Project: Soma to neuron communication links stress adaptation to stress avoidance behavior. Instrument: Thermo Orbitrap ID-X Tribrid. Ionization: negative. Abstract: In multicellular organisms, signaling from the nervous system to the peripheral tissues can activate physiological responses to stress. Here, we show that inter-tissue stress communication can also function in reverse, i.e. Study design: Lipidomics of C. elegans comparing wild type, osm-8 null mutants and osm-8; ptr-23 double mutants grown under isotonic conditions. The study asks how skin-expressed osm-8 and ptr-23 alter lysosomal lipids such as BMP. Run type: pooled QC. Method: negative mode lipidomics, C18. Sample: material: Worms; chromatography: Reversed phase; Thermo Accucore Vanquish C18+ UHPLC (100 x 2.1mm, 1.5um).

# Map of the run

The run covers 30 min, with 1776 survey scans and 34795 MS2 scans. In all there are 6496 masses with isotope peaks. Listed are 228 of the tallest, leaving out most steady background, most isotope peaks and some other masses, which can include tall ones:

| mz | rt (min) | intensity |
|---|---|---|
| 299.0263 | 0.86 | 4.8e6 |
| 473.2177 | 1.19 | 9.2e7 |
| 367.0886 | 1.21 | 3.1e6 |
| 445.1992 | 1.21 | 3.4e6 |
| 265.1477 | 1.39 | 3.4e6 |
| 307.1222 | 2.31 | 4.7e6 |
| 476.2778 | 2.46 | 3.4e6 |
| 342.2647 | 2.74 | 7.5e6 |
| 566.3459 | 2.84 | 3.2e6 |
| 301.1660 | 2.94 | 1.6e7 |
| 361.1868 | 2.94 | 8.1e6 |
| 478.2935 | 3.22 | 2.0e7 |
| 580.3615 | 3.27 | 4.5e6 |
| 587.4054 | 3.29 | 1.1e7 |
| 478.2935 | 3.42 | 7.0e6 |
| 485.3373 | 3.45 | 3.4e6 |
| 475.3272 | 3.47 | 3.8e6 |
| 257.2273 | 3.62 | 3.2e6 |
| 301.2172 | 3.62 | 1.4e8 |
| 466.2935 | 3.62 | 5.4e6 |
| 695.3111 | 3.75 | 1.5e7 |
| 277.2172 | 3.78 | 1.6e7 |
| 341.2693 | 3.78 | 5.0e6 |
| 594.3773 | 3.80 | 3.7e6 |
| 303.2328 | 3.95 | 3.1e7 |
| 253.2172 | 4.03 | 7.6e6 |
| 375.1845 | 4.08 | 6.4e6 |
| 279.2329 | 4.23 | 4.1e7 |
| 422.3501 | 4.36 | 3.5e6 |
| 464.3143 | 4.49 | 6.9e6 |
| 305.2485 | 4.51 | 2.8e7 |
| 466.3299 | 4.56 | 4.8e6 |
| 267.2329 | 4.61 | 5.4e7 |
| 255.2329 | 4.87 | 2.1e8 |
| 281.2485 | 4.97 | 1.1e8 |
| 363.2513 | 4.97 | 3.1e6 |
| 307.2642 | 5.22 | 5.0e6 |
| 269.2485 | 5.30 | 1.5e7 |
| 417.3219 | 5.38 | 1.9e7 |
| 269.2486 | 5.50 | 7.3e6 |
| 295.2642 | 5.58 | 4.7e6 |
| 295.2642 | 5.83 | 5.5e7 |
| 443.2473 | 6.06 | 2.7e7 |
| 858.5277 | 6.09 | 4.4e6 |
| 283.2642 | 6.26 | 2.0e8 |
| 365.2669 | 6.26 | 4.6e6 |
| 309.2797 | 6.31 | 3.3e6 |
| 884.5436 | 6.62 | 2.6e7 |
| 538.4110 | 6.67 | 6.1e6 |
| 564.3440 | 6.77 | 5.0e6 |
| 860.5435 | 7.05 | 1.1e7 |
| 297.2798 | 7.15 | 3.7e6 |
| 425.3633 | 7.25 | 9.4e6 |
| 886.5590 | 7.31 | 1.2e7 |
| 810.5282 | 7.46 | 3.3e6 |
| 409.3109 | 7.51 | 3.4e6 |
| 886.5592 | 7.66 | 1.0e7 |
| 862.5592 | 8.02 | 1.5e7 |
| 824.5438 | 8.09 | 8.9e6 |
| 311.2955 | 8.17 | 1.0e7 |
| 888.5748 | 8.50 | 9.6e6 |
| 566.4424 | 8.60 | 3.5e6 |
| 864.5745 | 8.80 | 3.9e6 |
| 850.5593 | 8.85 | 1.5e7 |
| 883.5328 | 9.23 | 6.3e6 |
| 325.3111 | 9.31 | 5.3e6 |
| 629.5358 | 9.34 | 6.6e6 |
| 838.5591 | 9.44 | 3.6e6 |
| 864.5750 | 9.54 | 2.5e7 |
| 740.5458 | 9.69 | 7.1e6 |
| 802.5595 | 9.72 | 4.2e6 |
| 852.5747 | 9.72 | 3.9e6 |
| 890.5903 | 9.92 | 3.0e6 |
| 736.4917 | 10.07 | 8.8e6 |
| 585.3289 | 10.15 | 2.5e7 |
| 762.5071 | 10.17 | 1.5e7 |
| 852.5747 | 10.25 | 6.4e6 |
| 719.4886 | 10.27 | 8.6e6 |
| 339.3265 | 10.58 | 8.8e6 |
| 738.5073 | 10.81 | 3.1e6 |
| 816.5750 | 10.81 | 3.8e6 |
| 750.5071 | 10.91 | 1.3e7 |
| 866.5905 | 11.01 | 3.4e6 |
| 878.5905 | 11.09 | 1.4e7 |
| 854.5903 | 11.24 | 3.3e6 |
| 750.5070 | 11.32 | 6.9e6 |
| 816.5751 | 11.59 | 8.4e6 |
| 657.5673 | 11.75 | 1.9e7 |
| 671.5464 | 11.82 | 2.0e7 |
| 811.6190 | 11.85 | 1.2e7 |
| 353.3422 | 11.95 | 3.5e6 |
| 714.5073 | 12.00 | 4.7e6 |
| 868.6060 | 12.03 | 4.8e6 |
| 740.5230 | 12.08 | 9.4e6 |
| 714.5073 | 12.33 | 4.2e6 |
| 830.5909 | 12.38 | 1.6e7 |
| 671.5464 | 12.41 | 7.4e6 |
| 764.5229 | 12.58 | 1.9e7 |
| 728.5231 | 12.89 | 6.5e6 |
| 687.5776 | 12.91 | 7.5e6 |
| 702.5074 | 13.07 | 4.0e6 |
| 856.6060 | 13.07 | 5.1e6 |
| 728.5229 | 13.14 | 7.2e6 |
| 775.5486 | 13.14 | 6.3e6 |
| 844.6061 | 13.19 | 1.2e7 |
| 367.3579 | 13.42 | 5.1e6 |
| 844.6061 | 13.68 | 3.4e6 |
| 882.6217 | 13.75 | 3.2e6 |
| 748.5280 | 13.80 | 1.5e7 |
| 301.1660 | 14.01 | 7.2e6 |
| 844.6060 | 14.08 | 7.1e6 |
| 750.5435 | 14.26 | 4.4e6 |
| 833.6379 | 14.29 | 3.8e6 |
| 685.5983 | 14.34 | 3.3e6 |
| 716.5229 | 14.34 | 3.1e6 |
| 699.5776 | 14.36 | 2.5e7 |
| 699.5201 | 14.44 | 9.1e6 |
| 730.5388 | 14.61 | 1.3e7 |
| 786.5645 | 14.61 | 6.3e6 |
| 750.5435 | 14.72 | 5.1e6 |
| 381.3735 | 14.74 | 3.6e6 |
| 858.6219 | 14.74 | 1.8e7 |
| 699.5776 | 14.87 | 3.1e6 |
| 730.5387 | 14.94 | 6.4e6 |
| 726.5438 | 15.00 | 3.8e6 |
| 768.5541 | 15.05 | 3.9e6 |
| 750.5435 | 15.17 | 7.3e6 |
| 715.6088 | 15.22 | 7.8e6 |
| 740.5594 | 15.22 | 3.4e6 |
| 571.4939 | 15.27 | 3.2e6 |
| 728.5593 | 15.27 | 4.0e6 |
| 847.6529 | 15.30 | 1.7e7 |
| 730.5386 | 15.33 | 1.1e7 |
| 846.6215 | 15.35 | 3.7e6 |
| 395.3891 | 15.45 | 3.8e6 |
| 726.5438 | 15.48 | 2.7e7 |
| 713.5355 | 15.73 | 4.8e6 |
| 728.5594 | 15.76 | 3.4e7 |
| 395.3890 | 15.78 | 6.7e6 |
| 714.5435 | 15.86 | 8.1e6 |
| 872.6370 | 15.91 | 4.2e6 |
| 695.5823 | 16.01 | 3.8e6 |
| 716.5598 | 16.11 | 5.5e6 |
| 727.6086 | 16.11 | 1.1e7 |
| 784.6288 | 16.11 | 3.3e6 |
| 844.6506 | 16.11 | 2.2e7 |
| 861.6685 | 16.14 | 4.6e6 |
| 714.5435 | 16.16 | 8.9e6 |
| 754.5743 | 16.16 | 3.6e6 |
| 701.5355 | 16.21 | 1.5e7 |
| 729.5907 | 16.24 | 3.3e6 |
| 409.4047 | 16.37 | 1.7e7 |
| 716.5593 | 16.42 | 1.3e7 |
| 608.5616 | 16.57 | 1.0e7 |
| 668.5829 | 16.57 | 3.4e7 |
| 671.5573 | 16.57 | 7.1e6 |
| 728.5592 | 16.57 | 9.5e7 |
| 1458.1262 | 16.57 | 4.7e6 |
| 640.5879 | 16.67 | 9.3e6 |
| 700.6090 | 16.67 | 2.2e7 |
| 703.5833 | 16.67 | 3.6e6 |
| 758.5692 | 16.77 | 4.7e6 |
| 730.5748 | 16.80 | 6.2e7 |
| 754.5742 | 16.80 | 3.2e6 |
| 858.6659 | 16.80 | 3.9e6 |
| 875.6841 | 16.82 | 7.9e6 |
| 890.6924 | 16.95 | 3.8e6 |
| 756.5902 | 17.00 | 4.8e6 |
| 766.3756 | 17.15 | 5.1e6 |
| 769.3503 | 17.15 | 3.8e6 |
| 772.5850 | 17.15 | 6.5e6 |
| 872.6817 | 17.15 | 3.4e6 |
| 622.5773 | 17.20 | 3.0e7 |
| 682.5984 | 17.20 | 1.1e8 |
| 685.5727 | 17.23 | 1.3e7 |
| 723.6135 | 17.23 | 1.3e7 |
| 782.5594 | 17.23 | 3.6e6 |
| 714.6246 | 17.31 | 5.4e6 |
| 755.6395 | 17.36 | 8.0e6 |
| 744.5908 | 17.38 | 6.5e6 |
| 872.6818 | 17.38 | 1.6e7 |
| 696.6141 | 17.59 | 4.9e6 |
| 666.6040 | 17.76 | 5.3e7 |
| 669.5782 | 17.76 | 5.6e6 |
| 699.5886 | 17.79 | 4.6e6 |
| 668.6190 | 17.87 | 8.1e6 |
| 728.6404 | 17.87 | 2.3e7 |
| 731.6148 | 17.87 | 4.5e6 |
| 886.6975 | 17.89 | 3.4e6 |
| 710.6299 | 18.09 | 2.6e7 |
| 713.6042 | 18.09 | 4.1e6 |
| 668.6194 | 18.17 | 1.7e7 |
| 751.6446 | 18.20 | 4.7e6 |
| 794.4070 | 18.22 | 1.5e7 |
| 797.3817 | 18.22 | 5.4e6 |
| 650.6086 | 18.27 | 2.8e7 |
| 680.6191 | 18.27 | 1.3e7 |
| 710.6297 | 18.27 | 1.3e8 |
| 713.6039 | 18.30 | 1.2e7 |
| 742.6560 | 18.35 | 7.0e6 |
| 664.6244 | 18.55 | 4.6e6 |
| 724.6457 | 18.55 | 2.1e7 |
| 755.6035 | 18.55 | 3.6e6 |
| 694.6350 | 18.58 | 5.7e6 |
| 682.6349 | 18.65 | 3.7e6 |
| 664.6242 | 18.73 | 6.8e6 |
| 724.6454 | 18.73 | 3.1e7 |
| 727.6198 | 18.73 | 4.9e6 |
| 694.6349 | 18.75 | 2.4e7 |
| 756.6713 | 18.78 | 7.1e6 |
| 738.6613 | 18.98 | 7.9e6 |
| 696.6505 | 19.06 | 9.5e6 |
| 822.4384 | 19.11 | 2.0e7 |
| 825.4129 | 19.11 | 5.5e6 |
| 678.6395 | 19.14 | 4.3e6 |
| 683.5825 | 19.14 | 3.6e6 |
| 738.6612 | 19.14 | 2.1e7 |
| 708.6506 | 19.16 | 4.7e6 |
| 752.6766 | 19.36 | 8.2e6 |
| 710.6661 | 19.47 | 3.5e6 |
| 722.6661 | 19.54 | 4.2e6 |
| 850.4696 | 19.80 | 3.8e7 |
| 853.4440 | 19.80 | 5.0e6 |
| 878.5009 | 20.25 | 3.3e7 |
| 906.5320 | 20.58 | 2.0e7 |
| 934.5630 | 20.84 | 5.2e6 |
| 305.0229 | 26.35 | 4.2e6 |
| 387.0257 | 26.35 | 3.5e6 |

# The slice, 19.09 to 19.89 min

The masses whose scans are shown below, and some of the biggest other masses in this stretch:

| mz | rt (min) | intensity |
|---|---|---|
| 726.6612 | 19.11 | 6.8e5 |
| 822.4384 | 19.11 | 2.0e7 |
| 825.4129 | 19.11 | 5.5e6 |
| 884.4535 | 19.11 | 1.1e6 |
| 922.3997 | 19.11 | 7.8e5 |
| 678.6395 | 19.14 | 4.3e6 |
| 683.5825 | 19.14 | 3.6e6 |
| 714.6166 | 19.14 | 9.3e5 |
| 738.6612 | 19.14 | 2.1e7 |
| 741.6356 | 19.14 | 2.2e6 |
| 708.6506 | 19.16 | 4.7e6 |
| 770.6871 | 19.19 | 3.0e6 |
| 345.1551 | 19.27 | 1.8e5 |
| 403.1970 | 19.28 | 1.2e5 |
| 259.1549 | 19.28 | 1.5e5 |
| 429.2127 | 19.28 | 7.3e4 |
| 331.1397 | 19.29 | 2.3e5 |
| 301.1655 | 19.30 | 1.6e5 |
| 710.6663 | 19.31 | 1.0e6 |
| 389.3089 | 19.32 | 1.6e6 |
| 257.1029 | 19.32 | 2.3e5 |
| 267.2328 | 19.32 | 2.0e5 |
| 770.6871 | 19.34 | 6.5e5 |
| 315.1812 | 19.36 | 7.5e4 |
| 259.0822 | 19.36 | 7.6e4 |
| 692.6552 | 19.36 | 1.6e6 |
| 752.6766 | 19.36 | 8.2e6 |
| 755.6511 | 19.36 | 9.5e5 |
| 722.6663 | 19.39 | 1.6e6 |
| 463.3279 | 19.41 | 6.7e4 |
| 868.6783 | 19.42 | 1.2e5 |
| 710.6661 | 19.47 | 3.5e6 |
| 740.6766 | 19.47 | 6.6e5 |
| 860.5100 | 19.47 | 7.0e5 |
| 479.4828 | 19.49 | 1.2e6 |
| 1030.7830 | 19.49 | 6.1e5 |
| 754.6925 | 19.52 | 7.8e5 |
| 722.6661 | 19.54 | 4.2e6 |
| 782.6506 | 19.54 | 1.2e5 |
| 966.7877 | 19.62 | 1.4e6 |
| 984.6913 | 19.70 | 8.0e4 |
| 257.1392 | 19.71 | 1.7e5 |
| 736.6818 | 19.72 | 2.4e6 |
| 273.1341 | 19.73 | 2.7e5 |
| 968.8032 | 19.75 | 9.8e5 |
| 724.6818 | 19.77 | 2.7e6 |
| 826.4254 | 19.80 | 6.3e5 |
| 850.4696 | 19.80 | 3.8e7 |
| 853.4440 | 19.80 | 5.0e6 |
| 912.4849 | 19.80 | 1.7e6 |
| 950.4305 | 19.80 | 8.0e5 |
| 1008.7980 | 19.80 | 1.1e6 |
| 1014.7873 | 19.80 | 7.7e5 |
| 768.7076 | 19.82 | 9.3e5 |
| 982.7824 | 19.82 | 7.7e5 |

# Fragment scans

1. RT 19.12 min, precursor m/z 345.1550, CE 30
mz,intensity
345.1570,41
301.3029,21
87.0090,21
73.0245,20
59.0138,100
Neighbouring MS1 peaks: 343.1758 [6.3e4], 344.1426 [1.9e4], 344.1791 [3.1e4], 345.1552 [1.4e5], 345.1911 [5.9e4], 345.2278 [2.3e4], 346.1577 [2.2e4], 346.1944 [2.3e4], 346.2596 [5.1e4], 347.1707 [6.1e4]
The ion is C16H25O8-.
Peak formulas, by exact mass: 345.1570: precursor; 87.0090: C3H3O3-; 59.0138: C2H3O2-

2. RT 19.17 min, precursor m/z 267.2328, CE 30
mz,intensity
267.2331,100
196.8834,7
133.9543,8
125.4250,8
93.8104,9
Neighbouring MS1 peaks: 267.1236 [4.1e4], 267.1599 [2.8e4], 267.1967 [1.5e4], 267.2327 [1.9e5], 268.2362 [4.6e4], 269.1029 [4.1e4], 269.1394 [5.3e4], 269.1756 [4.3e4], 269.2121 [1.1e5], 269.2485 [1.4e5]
The ion is C17H31O2-. May be an in-source fragment.

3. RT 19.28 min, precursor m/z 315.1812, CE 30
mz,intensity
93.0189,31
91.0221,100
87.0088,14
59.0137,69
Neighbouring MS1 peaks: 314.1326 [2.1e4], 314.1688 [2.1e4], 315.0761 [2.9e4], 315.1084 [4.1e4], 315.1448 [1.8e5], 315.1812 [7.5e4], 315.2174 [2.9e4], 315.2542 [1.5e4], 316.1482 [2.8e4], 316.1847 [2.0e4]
Tentative composition C16H27O6-. A better scan would help confirm this. The spectrum may be mixed.
Peak formulas, by exact mass: 93.0189: C2H5O4-; 87.0088: C3H3O3-; 59.0137: C2H3O2-

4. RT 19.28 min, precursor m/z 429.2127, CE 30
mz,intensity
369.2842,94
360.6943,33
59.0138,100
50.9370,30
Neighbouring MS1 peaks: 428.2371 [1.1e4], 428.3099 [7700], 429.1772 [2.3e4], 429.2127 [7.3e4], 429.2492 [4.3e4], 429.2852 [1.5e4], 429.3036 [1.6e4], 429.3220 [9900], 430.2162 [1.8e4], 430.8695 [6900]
Tentative composition C21H33O9-. Another ion of the same compound would help confirm this. Some main peaks are unassigned, so the spectrum may be mixed. The spectrum may be mixed.

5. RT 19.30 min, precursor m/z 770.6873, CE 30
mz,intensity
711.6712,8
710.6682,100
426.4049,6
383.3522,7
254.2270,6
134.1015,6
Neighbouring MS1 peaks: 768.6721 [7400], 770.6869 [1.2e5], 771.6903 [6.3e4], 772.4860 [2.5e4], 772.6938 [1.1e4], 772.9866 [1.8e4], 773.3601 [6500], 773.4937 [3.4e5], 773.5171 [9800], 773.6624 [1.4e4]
Lipid Cer 44:0;O4 (C44H89NO5, [M+CH3COO]-); chains and positions are not fixed.
Peak formulas, by exact mass: 710.6682: C44H88NO5- (C2H4O2 lost); 383.3522: C24H47O3-

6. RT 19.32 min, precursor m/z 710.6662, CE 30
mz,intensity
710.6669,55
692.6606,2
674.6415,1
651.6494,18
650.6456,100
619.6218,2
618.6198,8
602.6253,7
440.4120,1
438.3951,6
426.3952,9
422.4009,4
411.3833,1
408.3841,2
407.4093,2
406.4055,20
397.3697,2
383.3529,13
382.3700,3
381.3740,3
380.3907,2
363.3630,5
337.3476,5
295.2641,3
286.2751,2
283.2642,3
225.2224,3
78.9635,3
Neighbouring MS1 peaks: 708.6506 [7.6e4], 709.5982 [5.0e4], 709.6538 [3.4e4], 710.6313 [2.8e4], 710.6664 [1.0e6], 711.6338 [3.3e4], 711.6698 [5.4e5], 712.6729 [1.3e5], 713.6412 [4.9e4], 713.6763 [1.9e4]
Appears at about the same time as scan 5, and together they fit one molecule, C44H89NO5, as [M+CH3COO]- there and [M-H]- here. The ion is then C44H88NO5-.
Peak formulas, by exact mass: 710.6669: precursor; 650.6456: C42H84NO3- (C2H4O2 lost); 618.6198: C41H80NO2- (C3H8O3 lost); 602.6253: C41H80NO-; 438.3951: C27H52NO3-; 426.3952: C26H52NO3-; 422.4009: C27H52NO2-; 406.4055: C27H52NO-; 383.3529: C24H47O3-; 363.3630: C25H47O-; 337.3476: C23H45O-

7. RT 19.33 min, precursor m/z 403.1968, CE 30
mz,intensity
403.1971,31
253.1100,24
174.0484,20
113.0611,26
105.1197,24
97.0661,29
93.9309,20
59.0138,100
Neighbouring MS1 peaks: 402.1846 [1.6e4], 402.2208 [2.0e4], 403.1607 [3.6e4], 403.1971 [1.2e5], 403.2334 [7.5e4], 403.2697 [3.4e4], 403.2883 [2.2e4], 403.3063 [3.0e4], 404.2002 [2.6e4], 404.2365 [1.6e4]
The ion is C19H31O9-.
Peak formulas, by exact mass: 403.1971: precursor; 113.0611: C6H9O2-; 97.0661: C6H9O-; 59.0138: C2H3O2-

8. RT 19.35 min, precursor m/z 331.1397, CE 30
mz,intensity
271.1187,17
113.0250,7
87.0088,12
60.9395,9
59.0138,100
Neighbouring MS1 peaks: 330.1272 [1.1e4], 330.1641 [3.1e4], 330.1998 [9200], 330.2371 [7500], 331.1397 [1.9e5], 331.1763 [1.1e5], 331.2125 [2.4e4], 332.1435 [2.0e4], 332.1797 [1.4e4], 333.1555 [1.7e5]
The ion is C15H23O8-.
Peak formulas, by exact mass: 271.1187: C13H19O6- (C2H4O2 lost); 113.0250: C5H5O3-; 87.0088: C3H3O3-; 59.0138: C2H3O2-

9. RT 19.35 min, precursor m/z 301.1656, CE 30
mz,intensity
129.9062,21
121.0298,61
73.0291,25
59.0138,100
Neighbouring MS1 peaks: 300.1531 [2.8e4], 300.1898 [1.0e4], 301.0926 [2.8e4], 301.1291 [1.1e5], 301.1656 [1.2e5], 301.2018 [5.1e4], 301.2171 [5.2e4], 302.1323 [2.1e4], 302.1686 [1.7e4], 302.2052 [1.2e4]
The ion is C15H25O6-.
Peak formulas, by exact mass: 121.0298: C7H5O2-; 73.0291: C3H5O2-; 59.0138: C2H3O2-

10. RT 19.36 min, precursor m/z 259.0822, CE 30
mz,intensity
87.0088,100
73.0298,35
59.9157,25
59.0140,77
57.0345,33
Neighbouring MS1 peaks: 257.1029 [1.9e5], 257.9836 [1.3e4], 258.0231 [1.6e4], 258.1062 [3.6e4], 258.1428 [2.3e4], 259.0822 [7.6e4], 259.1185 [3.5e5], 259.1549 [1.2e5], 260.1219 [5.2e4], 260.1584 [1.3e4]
The ion is C11H15O7-.
Peak formulas, by exact mass: 87.0088: C3H3O3-; 73.0298: C3H5O2-; 59.0140: C2H3O2-; 57.0345: C3H5O-

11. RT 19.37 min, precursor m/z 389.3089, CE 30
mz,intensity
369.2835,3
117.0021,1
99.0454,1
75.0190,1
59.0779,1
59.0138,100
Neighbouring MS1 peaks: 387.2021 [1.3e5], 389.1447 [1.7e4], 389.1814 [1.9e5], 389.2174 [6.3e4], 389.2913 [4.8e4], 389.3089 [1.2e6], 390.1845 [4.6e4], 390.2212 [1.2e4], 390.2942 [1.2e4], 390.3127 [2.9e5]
Ion C22H45O3S-; neutral C22H46O3S, RDBE 0; structure open.
Peak formulas, by exact mass: 59.0138: C2H3O2-

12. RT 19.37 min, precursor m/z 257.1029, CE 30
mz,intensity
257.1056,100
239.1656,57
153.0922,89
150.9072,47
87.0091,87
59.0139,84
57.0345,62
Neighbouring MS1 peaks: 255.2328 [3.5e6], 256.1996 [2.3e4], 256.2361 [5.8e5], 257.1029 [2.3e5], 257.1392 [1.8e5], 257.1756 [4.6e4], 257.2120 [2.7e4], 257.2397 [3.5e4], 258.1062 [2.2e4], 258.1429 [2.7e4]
The ion is C12H17O6-.
Peak formulas, by exact mass: 257.1056: precursor; 153.0922: C9H13O2-; 87.0091: C3H3O3-; 59.0139: C2H3O2-; 57.0345: C3H5O-

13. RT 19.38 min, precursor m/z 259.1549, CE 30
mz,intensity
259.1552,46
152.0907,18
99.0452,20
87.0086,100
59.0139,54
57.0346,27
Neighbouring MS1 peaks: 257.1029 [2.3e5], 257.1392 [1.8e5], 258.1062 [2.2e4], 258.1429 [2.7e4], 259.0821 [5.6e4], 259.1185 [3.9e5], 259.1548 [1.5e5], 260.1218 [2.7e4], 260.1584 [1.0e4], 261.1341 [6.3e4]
The ion is C13H23O5-.
Peak formulas, by exact mass: 259.1552: precursor; 99.0452: C5H7O2-; 87.0086: C3H3O3-; 59.0139: C2H3O2-; 57.0346: C3H5O-

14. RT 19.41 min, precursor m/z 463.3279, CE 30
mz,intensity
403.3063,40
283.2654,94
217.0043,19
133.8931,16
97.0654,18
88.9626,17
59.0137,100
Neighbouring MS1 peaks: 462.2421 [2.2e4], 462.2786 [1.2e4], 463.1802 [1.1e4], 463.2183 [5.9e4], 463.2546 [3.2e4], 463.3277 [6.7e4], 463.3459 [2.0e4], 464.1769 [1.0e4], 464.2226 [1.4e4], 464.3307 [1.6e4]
The ion is C24H47O8-. Another ion of the same compound would help confirm this.
Peak formulas, by exact mass: 403.3063: C22H43O6- (C2H4O2 lost); 97.0654: C6H9O-; 59.0137: C2H3O2-

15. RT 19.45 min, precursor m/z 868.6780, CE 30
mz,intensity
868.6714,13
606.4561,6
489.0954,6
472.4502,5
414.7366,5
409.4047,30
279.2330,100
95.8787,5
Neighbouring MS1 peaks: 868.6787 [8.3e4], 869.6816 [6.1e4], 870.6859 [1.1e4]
The ion is C50H95NO8P-. Class: Glycerophospholipids.
Peak formulas, by exact mass: 868.6714: precursor; 409.4047: C27H53O2-; 279.2330: C18H31O2-

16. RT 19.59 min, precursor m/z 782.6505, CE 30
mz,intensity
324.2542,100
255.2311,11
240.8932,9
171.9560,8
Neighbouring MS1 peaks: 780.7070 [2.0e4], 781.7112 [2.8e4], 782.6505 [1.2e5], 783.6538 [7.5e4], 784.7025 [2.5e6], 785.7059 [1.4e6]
Tentative composition C46H88NO8-.
Peak formulas, by exact mass: 324.2542: C19H34NO3-

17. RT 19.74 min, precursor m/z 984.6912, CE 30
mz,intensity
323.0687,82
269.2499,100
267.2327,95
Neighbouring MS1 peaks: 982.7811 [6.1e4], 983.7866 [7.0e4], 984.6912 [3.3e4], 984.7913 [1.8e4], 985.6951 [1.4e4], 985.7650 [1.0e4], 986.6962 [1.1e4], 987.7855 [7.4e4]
Tentative composition C52H98F3NO10P-. Another ion of the same compound would help confirm this.
Peak formulas, by exact mass: 267.2327: C17H31O2-

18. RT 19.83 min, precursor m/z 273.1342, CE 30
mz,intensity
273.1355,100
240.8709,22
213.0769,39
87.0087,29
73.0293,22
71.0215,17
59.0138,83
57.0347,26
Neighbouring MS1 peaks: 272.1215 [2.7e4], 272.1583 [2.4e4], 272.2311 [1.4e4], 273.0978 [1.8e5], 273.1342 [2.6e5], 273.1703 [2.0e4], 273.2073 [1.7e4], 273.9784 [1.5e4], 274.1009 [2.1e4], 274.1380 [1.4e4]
The ion is C13H21O6-.
Peak formulas, by exact mass: 273.1355: precursor; 213.0769: C10H13O5- (C3H8O lost); 87.0087: C3H3O3-; 73.0293: C3H5O2-; 59.0138: C2H3O2-; 57.0347: C3H5O-

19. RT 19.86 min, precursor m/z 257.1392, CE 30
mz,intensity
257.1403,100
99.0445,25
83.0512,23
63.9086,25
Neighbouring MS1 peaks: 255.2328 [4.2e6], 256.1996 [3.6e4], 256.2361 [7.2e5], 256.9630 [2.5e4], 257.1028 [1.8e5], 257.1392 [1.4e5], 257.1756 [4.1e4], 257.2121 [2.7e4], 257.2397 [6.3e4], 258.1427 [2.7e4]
The ion is C13H21O5-.
Peak formulas, by exact mass: 257.1403: precursor; 99.0445: C5H7O2-; 83.0512: C5H7O-

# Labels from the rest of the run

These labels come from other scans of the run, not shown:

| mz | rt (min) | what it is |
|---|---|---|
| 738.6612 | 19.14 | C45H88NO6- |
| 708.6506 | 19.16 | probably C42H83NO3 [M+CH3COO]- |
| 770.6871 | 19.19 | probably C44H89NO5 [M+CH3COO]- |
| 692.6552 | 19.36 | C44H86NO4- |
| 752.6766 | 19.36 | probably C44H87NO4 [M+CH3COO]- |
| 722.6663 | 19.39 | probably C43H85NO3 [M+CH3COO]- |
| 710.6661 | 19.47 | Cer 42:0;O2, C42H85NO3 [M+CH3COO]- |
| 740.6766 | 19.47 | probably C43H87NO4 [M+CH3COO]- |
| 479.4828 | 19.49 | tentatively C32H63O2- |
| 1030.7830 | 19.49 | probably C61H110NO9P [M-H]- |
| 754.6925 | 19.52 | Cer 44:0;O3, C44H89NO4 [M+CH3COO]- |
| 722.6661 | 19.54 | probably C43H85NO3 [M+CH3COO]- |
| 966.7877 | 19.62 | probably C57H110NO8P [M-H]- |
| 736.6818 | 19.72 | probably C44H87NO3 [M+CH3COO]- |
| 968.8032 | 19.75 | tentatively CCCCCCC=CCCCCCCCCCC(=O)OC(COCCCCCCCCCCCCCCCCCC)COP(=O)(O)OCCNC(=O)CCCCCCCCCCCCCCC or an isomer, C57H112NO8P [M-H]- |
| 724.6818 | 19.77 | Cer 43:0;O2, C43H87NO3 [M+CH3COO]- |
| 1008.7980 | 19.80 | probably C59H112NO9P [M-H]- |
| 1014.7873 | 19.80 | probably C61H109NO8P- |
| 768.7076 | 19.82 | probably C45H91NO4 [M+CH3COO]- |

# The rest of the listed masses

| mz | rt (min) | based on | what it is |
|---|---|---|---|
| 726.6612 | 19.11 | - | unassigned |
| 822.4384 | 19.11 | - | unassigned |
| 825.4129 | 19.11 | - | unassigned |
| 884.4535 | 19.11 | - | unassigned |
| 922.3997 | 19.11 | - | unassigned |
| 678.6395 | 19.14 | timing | probably [M-H]- of the molecule that gives 738.6612 (C43H85NO4) |
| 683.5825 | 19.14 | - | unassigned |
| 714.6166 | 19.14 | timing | probably [M+Cl]- of the molecule that gives 738.6612 (C43H85NO4) |
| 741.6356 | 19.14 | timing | probably [M+NO3]- of the molecule that gives 738.6612 (C43H85NO4) |
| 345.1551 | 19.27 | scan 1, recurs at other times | C16H25O8- (perhaps background, or a peak's tail) |
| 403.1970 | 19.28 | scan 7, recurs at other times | C19H31O9- (perhaps background, or a peak's tail) |
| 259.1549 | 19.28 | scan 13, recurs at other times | C13H23O5- (perhaps background, or a peak's tail) |
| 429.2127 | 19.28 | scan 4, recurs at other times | tentatively C21H33O9- (the spectrum may be mixed) (perhaps background, or a peak's tail) |
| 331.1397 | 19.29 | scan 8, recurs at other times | C15H23O8- (perhaps background, or a peak's tail) |
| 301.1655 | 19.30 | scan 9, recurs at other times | C15H25O6- (perhaps background, or a peak's tail) |
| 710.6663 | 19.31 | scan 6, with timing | probably [M-H]- of the molecule that gives 770.6871 (Cer 44:0;O4) |
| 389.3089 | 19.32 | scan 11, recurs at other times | C22H45O3S- (perhaps background, or a peak's tail) |
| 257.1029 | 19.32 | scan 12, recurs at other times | C12H17O6- (perhaps background, or a peak's tail) |
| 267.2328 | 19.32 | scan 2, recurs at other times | probably C17H31O2- (perhaps background, or a peak's tail) |
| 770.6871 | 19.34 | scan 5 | Cer 44:0;O4, C44H89NO5 [M+CH3COO]- |
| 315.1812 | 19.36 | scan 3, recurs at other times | tentatively C16H27O6- (the spectrum may be mixed) (perhaps background, or a peak's tail) |
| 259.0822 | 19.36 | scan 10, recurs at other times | C11H15O7- (perhaps background, or a peak's tail) |
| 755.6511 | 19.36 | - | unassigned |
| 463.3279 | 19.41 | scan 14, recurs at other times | probably C24H47O8- (perhaps background, or a peak's tail) |
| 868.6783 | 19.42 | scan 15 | C50H95NO8P- |
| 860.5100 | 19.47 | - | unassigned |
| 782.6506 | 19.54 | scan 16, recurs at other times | tentatively C46H88NO8- (perhaps background, or a peak's tail) |
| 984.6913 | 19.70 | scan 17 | tentatively C52H98F3NO10P- |
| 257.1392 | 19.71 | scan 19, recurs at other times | C13H21O5- (perhaps background, or a peak's tail) |
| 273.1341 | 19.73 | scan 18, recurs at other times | C13H21O6- (perhaps background, or a peak's tail) |
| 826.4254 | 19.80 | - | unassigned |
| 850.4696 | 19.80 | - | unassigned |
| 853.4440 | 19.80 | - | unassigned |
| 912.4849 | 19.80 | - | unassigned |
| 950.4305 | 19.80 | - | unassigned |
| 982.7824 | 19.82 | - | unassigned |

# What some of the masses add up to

- At 19.14 min, 4 masses probably come from one molecule, C43H85NO4: 738.6612 [M+CH3COO]-, 678.6395 [M-H]-, 714.6166 [M+Cl]- and 741.6356 [M+NO3]-.
- At 19.34 min, 2 masses probably come from one molecule, Cer 44:0;O4 (C44H89NO5): 770.6871 [M+CH3COO]- and 710.6663 [M-H]-.